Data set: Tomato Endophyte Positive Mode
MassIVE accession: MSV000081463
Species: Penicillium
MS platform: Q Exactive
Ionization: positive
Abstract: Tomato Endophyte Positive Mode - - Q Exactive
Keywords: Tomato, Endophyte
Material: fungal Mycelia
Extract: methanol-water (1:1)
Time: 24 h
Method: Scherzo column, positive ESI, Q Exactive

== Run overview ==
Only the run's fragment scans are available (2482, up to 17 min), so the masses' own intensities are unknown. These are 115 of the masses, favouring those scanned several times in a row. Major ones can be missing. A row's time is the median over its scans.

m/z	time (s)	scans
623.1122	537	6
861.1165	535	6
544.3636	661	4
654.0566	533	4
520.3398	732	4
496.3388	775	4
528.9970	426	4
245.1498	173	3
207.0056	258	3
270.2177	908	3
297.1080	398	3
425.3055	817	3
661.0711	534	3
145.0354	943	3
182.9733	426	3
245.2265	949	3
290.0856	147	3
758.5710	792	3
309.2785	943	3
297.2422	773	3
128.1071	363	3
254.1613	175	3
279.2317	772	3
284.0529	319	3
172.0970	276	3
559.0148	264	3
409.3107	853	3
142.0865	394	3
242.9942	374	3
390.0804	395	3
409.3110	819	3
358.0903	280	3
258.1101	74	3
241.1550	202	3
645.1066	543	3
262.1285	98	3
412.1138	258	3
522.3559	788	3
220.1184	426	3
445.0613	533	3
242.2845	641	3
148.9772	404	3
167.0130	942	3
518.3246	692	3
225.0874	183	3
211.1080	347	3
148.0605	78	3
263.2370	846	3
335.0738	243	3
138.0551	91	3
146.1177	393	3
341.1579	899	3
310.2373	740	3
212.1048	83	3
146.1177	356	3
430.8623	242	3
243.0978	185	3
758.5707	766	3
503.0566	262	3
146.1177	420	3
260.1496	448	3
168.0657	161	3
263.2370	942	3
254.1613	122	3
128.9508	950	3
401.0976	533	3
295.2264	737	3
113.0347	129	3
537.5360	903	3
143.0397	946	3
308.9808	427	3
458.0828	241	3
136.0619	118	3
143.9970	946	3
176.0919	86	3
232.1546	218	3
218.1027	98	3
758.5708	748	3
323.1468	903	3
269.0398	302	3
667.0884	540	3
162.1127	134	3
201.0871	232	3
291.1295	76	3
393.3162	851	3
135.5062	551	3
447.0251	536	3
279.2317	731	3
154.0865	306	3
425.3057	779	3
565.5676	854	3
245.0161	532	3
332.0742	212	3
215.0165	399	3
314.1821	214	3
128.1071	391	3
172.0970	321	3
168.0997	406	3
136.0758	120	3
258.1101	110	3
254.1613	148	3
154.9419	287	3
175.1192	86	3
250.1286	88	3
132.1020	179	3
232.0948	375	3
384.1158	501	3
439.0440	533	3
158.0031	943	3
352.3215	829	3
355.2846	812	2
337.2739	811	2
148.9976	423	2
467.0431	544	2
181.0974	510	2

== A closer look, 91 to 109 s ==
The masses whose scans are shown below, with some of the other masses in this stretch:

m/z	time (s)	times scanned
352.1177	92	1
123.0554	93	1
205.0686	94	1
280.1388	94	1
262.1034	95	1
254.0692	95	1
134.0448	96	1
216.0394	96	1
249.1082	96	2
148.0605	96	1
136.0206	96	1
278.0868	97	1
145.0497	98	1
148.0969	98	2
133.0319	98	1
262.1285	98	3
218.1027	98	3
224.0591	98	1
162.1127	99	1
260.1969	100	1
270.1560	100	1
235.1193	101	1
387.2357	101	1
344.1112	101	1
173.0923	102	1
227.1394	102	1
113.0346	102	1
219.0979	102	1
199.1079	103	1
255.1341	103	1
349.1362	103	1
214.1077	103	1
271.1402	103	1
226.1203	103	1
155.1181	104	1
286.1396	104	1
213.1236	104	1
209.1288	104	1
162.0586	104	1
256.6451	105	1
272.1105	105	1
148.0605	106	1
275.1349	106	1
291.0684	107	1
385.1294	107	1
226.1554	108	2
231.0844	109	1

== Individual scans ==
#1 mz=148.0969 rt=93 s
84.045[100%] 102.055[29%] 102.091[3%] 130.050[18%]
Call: The ion is C6H14NO3+. Confidence 1.00.
Fragment ions:
- 102.055: C4H8NO2+ loss of C2H6O
- 84.045: C4H6NO+

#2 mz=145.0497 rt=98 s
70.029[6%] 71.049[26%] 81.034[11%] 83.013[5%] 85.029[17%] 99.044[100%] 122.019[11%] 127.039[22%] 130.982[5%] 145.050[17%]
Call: The ion is C6H9O4+. Confidence 1.00.
Fragment ions:
- 145.050: C6H9O4+ (precursor)
- 127.039: C6H7O3+ loss of H2O
- 99.044: C5H7O2+ loss of CH2O2
- 85.029: C4H5O2+ loss of C2H4O2
- 83.013: C4H3O2+ loss of C2H6O2
- 81.034: C5H5O+ loss of CH2O2 + H2O
- 71.049: C4H7O+ loss of C2H2O3

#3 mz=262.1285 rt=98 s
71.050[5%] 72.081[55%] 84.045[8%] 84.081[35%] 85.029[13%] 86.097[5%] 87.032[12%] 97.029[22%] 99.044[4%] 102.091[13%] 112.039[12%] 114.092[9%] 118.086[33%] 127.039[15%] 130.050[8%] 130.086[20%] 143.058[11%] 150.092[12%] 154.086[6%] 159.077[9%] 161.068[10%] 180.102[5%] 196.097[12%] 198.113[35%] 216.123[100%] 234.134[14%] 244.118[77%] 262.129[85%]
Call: The ion is C11H20NO6+. Confidence 1.00. Class: Carboxylic acids and derivatives.
Ranked candidates for C11H21NO7 [M+H-H2O]+:
- N-(1-Deoxy-1-fructosyl)valine, CC(C)C(NCC1(O)OC(CO)C(O)C1O)C(=O)O: 15%
- CC(C)C(NCC(=O)C(O)C(O)C(O)CO)C(=O)O: 10%
- N-(1-deoxy-fructopyranos-1-yl)-valine betaine, CC(C)C(NCC1(O)OCC(O)C(O)C1O)C(=O)O: 4%
- other: 71%
Fragment ions:
- 262.129: C11H20NO6+ (precursor)
- 244.118: C11H18NO5+ loss of H2O
- 234.134: C10H20NO5+ loss of CO
- 216.123: C10H18NO4+ loss of CH2O2
- 198.113: C10H16NO3+ loss of CH2O2 + H2O
- 196.097: C10H14NO3+
- 180.102: C10H14NO2+
- 154.086: C8H12NO2+
- 150.092: C9H12NO+
- 130.086: C6H12NO2+
- 130.050: C5H8NO3+
- 127.039: C6H7O3+
- 118.086: C5H12NO2+
- 114.092: C6H12NO+
- 112.039: C5H6NO2+
- 102.091: C5H12NO+
- 99.044: C5H7O2+
- 97.029: C5H5O2+
- 86.097: C5H12N+
- 85.029: C4H5O2+
- 84.081: C5H10N+
- 84.045: C4H6NO+
- 72.081: C4H10N+
- 71.050: C4H7O+

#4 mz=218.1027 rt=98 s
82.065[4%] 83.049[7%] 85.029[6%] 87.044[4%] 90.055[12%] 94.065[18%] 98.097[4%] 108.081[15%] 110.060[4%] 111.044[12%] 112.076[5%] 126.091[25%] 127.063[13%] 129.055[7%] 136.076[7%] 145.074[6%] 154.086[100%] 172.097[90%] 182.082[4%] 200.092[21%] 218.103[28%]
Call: Ion C9H16NO5+, likely [M+H]+ of C9H15NO5; structure open. Confidence 0.92.
Ranked candidates for C9H15NO5 [M+H]+:
- CC(=O)C(C)NC(CCC(=O)O)C(=O)O (in silico): 18%
- other: 82%
Fragment ions:
- 218.103: C9H16NO5+ (precursor)
- 200.092: C9H14NO4+ loss of H2O
- 182.082: C9H12NO3+ loss of 2 H2O
- 172.097: C8H14NO3+ loss of CH2O2
- 154.086: C8H12NO2+ loss of CH2O2 + H2O
- 136.076: C8H10NO+
- 129.055: C6H9O3+ loss of C3H7NO2
- 126.091: C7H12NO+ loss of C2H4O4
- 112.076: C6H10NO+
- 111.044: C6H7O2+
- 108.081: C7H10N+
- 98.097: C6H12N+
- 94.065: C6H8N+
- 90.055: C3H8NO2+
- 87.044: C4H7O2+
- 85.029: C4H5O2+
- 83.049: C5H7O+

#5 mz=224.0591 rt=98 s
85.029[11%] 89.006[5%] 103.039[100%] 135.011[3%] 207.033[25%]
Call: The ion is C7H14NO5S+. Confidence 0.99.
Fragment ions:
- 207.033: C7H11O5S+ loss of NH3
- 103.039: C4H7O3+
- 89.006: C3H5OS+
- 85.029: C4H5O2+

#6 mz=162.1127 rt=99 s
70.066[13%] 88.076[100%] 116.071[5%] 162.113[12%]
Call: The ion is C7H16NO3+. Confidence 1.00. Class: Carboxylic acids and derivatives.
Fragment ions:
- 162.113: C7H16NO3+ (precursor)
- 116.071: C5H10NO2+ loss of C2H6O
- 88.076: C4H10NO+ loss of C3H6O2
- 70.066: C4H8N+ loss of C3H8O3

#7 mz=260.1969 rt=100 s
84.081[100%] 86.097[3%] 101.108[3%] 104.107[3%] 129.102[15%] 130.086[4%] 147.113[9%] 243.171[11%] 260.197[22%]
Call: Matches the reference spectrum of H-Lys-Leu-OH. Formula C12H25N3O3, ion [M+H]+, structure CC(C)CC(NC(=O)C(N)CCCCN)C(=O)O. No standard was run, so an isomer is possible.
Fragment ions:
- 260.197: C12H26N3O3+ (precursor)
- 243.171: C12H23N2O3+ loss of NH3
- 147.113: C6H15N2O2+
- 130.086: C6H12NO2+
- 129.102: C6H13N2O+
- 101.108: C5H13N2+
- 86.097: C5H12N+
- 84.081: C5H10N+

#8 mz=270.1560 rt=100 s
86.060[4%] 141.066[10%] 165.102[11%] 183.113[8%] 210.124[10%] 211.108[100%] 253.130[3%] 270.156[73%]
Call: The ion is C11H20N5O3+. Confidence 1.00.
Fragment ions:
- 270.156: C11H20N5O3+ (precursor)
- 211.108: C10H15N2O3+ loss of CH5N3
- 210.124: C10H16N3O2+ loss of CH4N2O
- 183.113: C9H15N2O2+ loss of C2H5N3O
- 165.102: C9H13N2O+
- 141.066: C6H9N2O2+
- 86.060: C4H8NO+

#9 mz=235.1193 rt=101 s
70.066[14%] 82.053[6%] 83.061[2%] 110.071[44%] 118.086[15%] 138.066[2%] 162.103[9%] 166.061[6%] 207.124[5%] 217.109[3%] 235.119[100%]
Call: The ion is C11H15N4O2+. Confidence 1.00.
Fragment ions:
- 235.119: C11H15N4O2+ (precursor)
- 217.109: C11H13N4O+ loss of H2O
- 207.124: C10H15N4O+ loss of CO
- 166.061: C7H8N3O2+ loss of C4H7N
- 162.103: C9H12N3+ loss of C2H3NO2
- 138.066: C6H8N3O+ loss of C5H7NO
- 118.086: C5H12NO2+
- 110.071: C5H8N3+
- 83.061: C4H7N2+
- 70.066: C4H8N+

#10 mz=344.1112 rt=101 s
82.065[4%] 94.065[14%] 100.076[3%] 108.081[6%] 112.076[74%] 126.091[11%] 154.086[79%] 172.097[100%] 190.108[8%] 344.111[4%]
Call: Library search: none. Tentative formulas, best first: C11H23NO9P+ 0.66; C16H19NNaO6+ 0.09. Assuming C11H23NO9P+: assigned ions: 190.108 C8H16NO4+, 172.097 C8H14NO3+, 154.086 C8H12NO2+, 126.091 C7H12NO+, 112.076 C6H10NO+, 108.081 C7H10N+, 94.065 C6H8N+.

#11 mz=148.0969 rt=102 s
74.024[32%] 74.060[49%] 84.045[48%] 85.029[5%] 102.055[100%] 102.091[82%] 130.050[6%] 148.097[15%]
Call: The ion is C6H14NO3+. Confidence 1.00. Class: Carboxylic acids and derivatives.
Fragment ions:
- 148.097: C6H14NO3+ (precursor)
- 102.091: C5H12NO+ loss of CH2O2
- 102.055: C4H8NO2+ loss of C2H6O
- 85.029: C4H5O2+
- 84.045: C4H6NO+
- 74.060: C3H8NO+ loss of C3H6O2
- 74.024: C2H4NO2+ loss of C4H10O

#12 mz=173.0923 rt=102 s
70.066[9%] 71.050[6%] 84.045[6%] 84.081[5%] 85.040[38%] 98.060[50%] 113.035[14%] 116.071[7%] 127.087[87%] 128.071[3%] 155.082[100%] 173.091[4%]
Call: The ion is C7H13N2O3+. Possibly formed in the source. Confidence 0.98.
Fragment ions:
- 173.091: C7H13N2O3+ (precursor)
- 155.082: C7H11N2O2+ loss of H2O
- 127.087: C6H11N2O+ loss of CH2O2
- 116.071: C5H10NO2+ loss of C2H3NO
- 113.035: C4H5N2O2+ loss of C3H8O
- 98.060: C5H8NO+ loss of C2H5NO2
- 85.040: C3H5N2O+ loss of C4H8O2
- 84.081: C5H10N+ loss of C2H3NO3
- 84.045: C4H6NO+ loss of C3H7NO2
- 71.050: C4H7O+
- 70.066: C4H8N+

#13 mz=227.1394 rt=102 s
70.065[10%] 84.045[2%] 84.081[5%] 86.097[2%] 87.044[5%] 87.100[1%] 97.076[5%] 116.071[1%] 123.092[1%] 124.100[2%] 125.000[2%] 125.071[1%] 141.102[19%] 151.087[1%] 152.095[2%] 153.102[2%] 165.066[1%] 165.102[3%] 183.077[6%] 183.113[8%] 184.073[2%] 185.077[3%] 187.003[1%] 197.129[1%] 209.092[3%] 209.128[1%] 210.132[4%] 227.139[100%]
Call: Ion C11H19N2O3+, likely [M+H]+ of C11H18N2O3; structure open. Confidence 0.76.
Fragment ions:
- 227.139: C11H19N2O3+ (precursor)
- 209.128: C11H17N2O2+ loss of H2O
- 197.129: C10H17N2O2+ loss of CH2O
- 183.113: C9H15N2O2+ loss of C2H4O
- 183.077: C8H11N2O3+ loss of C3H8
- 165.102: C9H13N2O+ loss of C2H6O2
- 165.066: C8H9N2O2+
- 153.102: C8H13N2O+ loss of C3H6O2
- 152.095: C8H12N2O+•
- 151.087: C8H11N2O+ loss of C3H8O2
- 141.102: C7H13N2O+ loss of C4H6O2
- 125.071: C6H9N2O+
- 123.092: C7H11N2+
- 116.071: C5H10NO2+
- 97.076: C5H9N2+
- 87.044: C4H7O2+
- 86.097: C5H12N+
- 84.081: C5H10N+
- 84.045: C4H6NO+
- 70.065: C4H8N+

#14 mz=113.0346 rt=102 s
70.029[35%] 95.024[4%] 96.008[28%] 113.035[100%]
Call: [M+H]+ of C4H4N2O2, probably Uracil, O=c1cc[nH]c(=O)[nH]1. Confidence 0.80. Class: Diazines.
Ranked candidates for C4H4N2O2 [M+H]+:
- Uracil, O=c1cc[nH]c(=O)[nH]1: 80%
- other: 20%
Fragment ions:
- 113.035: C4H5N2O2+ (precursor)
- 96.008: C4H2NO2+ loss of NH3
- 95.024: C4H3N2O+ loss of H2O
- 70.029: C3H4NO+ loss of HNCO

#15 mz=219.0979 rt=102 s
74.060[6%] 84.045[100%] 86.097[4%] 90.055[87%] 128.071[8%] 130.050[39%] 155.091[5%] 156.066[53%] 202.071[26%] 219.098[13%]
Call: Neutral formula C8H14N2O5 ([M+H]+); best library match Gamma-Glutamylalanine, SMILES O=C(O)C(C)NC(=O)CCC(N)C(=O)O.
Fragment ions:
- 219.098: C8H15N2O5+ (precursor)
- 202.071: C8H12NO5+ loss of NH3
- 156.066: C7H10NO3+ loss of CH5NO2
- 130.050: C5H8NO3+ loss of C3H7NO2
- 128.071: C6H10NO2+ loss of C2H5NO3
- 90.055: C3H8NO2+
- 84.045: C4H6NO+

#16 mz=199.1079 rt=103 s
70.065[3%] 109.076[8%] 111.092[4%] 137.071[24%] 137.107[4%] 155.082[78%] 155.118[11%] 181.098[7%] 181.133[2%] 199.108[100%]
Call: The ion is C9H15N2O3+. Confidence 0.98.
Ranked candidates for C9H14N2O3 [M+H]+:
- CC(O)C(Cc1cncn1C)C(=O)O (in silico): 13%
- other: 87%
Fragment ions:
- 199.108: C9H15N2O3+ (precursor)
- 181.098: C9H13N2O2+ loss of H2O
- 155.118: C8H15N2O+ loss of CO2
- 155.082: C7H11N2O2+ loss of C2H4O
- 137.107: C8H13N2+ loss of CH2O3
- 137.071: C7H9N2O+ loss of C2H6O2
- 111.092: C6H11N2+ loss of C3H4O3
- 109.076: C6H9N2+ loss of C3H6O3
- 70.065: C4H8N+

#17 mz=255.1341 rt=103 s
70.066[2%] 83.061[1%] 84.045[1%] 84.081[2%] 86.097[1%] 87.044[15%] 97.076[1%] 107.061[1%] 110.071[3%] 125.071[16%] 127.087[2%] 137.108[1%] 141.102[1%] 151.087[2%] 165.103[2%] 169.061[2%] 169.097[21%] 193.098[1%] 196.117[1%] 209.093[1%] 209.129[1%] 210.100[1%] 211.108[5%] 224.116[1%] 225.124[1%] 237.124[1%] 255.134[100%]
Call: The ion is C12H19N2O4+. Confidence 0.92.
Fragment ions:
- 255.134: C12H19N2O4+ (precursor)
- 237.124: C12H17N2O3+ loss of H2O
- 211.108: C10H15N2O3+ loss of C2H4O
- 209.093: C10H13N2O3+ loss of C2H6O
- 193.098: C10H13N2O2+ loss of C2H6O2
- 169.097: C8H13N2O2+ loss of C4H6O2
- 169.061: C7H9N2O3+ loss of C5H10O
- 165.103: C9H13N2O+ loss of C3H6O3
- 151.087: C8H11N2O+
- 141.102: C7H13N2O+
- 127.087: C6H11N2O+
- 125.071: C6H9N2O+
- 107.061: C6H7N2+
- 87.044: C4H7O2+
- 86.097: C5H12N+
- 84.081: C5H10N+
- 83.061: C4H7N2+
- 70.066: C4H8N+

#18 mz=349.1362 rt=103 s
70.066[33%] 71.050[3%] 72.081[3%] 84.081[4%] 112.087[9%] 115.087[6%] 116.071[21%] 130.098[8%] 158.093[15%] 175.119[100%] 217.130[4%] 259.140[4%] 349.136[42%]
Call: Ion C12H21N4O8+, likely [M+H]+ of C12H20N4O8; structure open. Confidence 0.98.
Ranked candidates for C12H20N4O8 [M+H]+:
- N=C(N)NCCCC(NC(=O)C(O)(CC(=O)O)CC(=O)O)C(=O)O: 17%
- NC(N)=NCCCC(N)C(=O)OC(=O)CC(O)(CC(=O)O)C(=O)O: 4%
- N2-(2-Carboxymethyl-2-hydroxysuccinoyl)arginine, COC(=O)C(O)(CC(=O)O)C(=O)NC(CCCNC(=N)N)C(=O)O: 3%
- other: 76%
Fragment ions:
- 349.136: C12H21N4O8+ (precursor)
- 175.119: C6H15N4O2+
- 158.093: C6H12N3O2+
- 130.098: C5H12N3O+
- 116.071: C5H10NO2+
- 115.087: C5H11N2O+
- 112.087: C5H10N3+
- 84.081: C5H10N+
- 70.066: C4H8N+

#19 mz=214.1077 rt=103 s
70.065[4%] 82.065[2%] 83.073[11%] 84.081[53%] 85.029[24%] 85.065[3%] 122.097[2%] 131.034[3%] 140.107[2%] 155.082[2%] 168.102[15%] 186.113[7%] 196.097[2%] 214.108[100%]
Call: The ion is C10H16NO4+. Confidence 1.00.
Fragment ions:
- 214.108: C10H16NO4+ (precursor)
- 186.113: C9H16NO3+ loss of CO
- 168.102: C9H14NO2+ loss of CH2O2
- 131.034: C5H7O4+ loss of C5H9N
- 85.065: C5H9O+
- 85.029: C4H5O2+
- 84.081: C5H10N+
- 70.065: C4H8N+

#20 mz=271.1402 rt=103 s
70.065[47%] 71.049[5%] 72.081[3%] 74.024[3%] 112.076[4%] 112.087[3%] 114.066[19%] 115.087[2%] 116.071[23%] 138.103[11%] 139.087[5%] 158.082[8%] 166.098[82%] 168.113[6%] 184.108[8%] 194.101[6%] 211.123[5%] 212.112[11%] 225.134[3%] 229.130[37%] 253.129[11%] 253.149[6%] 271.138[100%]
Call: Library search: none. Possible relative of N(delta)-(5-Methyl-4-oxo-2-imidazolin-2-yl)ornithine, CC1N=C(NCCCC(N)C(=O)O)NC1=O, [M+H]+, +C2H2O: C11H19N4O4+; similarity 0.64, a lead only. Tentative formulas, best first: C11H19N4O4+ 0.90. Top candidate: [M+H]+ of C11H18N4O4. Assuming C11H19N4O4+: assigned ions: 253.129 C11H17N4O3+, 229.130 C9H17N4O3+, 225.134 C10H17N4O2+, 184.108 C8H14N3O2+, 168.113 C8H14N3O+, 166.098 C8H12N3O+, 158.082 C7H12NO3+, 139.087 C7H11N2O+, 138.103 C7H12N3+, 116.071 C5H10NO2+, 114.066 C4H8N3O+, 112.076 C6H10NO+, 71.049 C4H7O+, 70.065 C4H8N+. Mass differences fit H2O to 253.129, C2H2O to 229.130.

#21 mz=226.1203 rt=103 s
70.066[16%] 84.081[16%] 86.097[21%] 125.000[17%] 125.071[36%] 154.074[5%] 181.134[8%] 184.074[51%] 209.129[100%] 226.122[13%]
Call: Ion formula probably C8H21NO4P+. This spectrum alone may not be enough to confirm it.

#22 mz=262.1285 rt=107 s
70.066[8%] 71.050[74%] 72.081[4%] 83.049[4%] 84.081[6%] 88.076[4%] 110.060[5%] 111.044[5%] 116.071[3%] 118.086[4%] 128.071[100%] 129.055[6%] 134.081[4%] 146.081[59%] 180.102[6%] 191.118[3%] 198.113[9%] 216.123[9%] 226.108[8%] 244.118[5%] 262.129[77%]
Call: The ion is C11H20NO6+. Confidence 0.99.
Fragment ions:
- 262.129: C11H20NO6+ (precursor)
- 244.118: C11H18NO5+ loss of H2O
- 226.108: C11H16NO4+ loss of 2 H2O
- 216.123: C10H18NO4+ loss of CH2O2
- 198.113: C10H16NO3+ loss of CH2O2 + H2O
- 180.102: C10H14NO2+
- 146.081: C6H12NO3+
- 134.081: C5H12NO3+
- 129.055: C6H9O3+
- 128.071: C6H10NO2+
- 118.086: C5H12NO2+
- 111.044: C6H7O2+
- 110.060: C6H8NO+
- 88.076: C4H10NO+
- 84.081: C5H10N+
- 83.049: C5H7O+
- 71.050: C4H7O+
- 70.066: C4H8N+

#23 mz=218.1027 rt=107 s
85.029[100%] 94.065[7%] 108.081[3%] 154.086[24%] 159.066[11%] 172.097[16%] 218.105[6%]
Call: Ion C9H16NO5+, likely [M+H]+ of C9H15NO5; structure open. Confidence 0.91.
Ranked candidates for C9H15NO5 [M+H]+:
- CC(=O)C(CCC(=O)O)NC(C)C(=O)O (in silico): 19%
- other: 81%
Fragment ions:
- 218.105: C9H16NO5+ (precursor)
- 172.097: C8H14NO3+ loss of CH2O2
- 159.066: C7H11O4+ loss of C2H5NO
- 154.086: C8H12NO2+ loss of CH2O2 + H2O
- 94.065: C6H8N+
- 85.029: C4H5O2+

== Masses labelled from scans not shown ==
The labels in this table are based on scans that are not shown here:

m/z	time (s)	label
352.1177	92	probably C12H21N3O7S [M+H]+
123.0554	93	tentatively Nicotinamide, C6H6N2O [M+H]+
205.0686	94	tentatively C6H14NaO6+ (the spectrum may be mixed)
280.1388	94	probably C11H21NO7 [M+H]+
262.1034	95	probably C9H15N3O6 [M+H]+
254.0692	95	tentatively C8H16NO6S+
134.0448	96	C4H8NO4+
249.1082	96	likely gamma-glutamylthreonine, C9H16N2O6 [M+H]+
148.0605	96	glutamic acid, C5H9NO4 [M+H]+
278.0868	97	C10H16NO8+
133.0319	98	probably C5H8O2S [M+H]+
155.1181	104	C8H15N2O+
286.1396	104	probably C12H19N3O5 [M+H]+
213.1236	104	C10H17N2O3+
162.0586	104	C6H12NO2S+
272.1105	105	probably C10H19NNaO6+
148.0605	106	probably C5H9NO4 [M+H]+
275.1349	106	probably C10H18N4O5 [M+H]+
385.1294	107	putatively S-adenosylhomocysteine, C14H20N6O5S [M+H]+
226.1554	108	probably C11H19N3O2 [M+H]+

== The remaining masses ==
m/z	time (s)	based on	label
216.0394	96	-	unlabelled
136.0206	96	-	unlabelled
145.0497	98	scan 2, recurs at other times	C6H9O4+ (perhaps background, or a peak's tail)
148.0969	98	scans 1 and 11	C6H14NO3+
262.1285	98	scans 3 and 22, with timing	probably [M+H-H2O]+ of the molecule that gives 280.1388 (C11H21NO7)
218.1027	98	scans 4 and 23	probably C9H15NO5 [M+H]+
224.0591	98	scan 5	C7H14NO5S+
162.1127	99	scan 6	C7H16NO3+
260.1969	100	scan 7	putatively H-Lys-Leu-OH or an isomer, C12H25N3O3 [M+H]+
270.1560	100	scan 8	C11H20N5O3+
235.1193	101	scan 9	C11H15N4O2+
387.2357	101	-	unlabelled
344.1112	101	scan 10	unlabelled
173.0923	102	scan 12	C7H13N2O3+
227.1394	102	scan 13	probably C11H18N2O3 [M+H]+
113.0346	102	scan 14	likely Uracil, C4H4N2O2 [M+H]+
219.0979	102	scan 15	putatively Gamma-Glutamylalanine, C8H14N2O5 [M+H]+
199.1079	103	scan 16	C9H15N2O3+
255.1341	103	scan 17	C12H19N2O4+
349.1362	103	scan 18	probably C12H20N4O8 [M+H]+
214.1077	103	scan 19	C10H16NO4+
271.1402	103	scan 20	unlabelled
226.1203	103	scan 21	tentatively C8H21NO4P+
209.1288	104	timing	probably [M+H-H2O]+ of the molecule that gives 227.1394 (C11H18N2O3)
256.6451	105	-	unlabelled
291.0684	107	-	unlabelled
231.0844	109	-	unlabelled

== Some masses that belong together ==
- At 94 s, 2 masses probably come from one molecule, C11H21NO7: 280.1388 [M+H]+ and 262.1285 [M+H-H2O]+.
- At 102 s, 2 masses probably come from one molecule, C11H18N2O3: 227.1394 [M+H]+ and 209.1288 [M+H-H2O]+.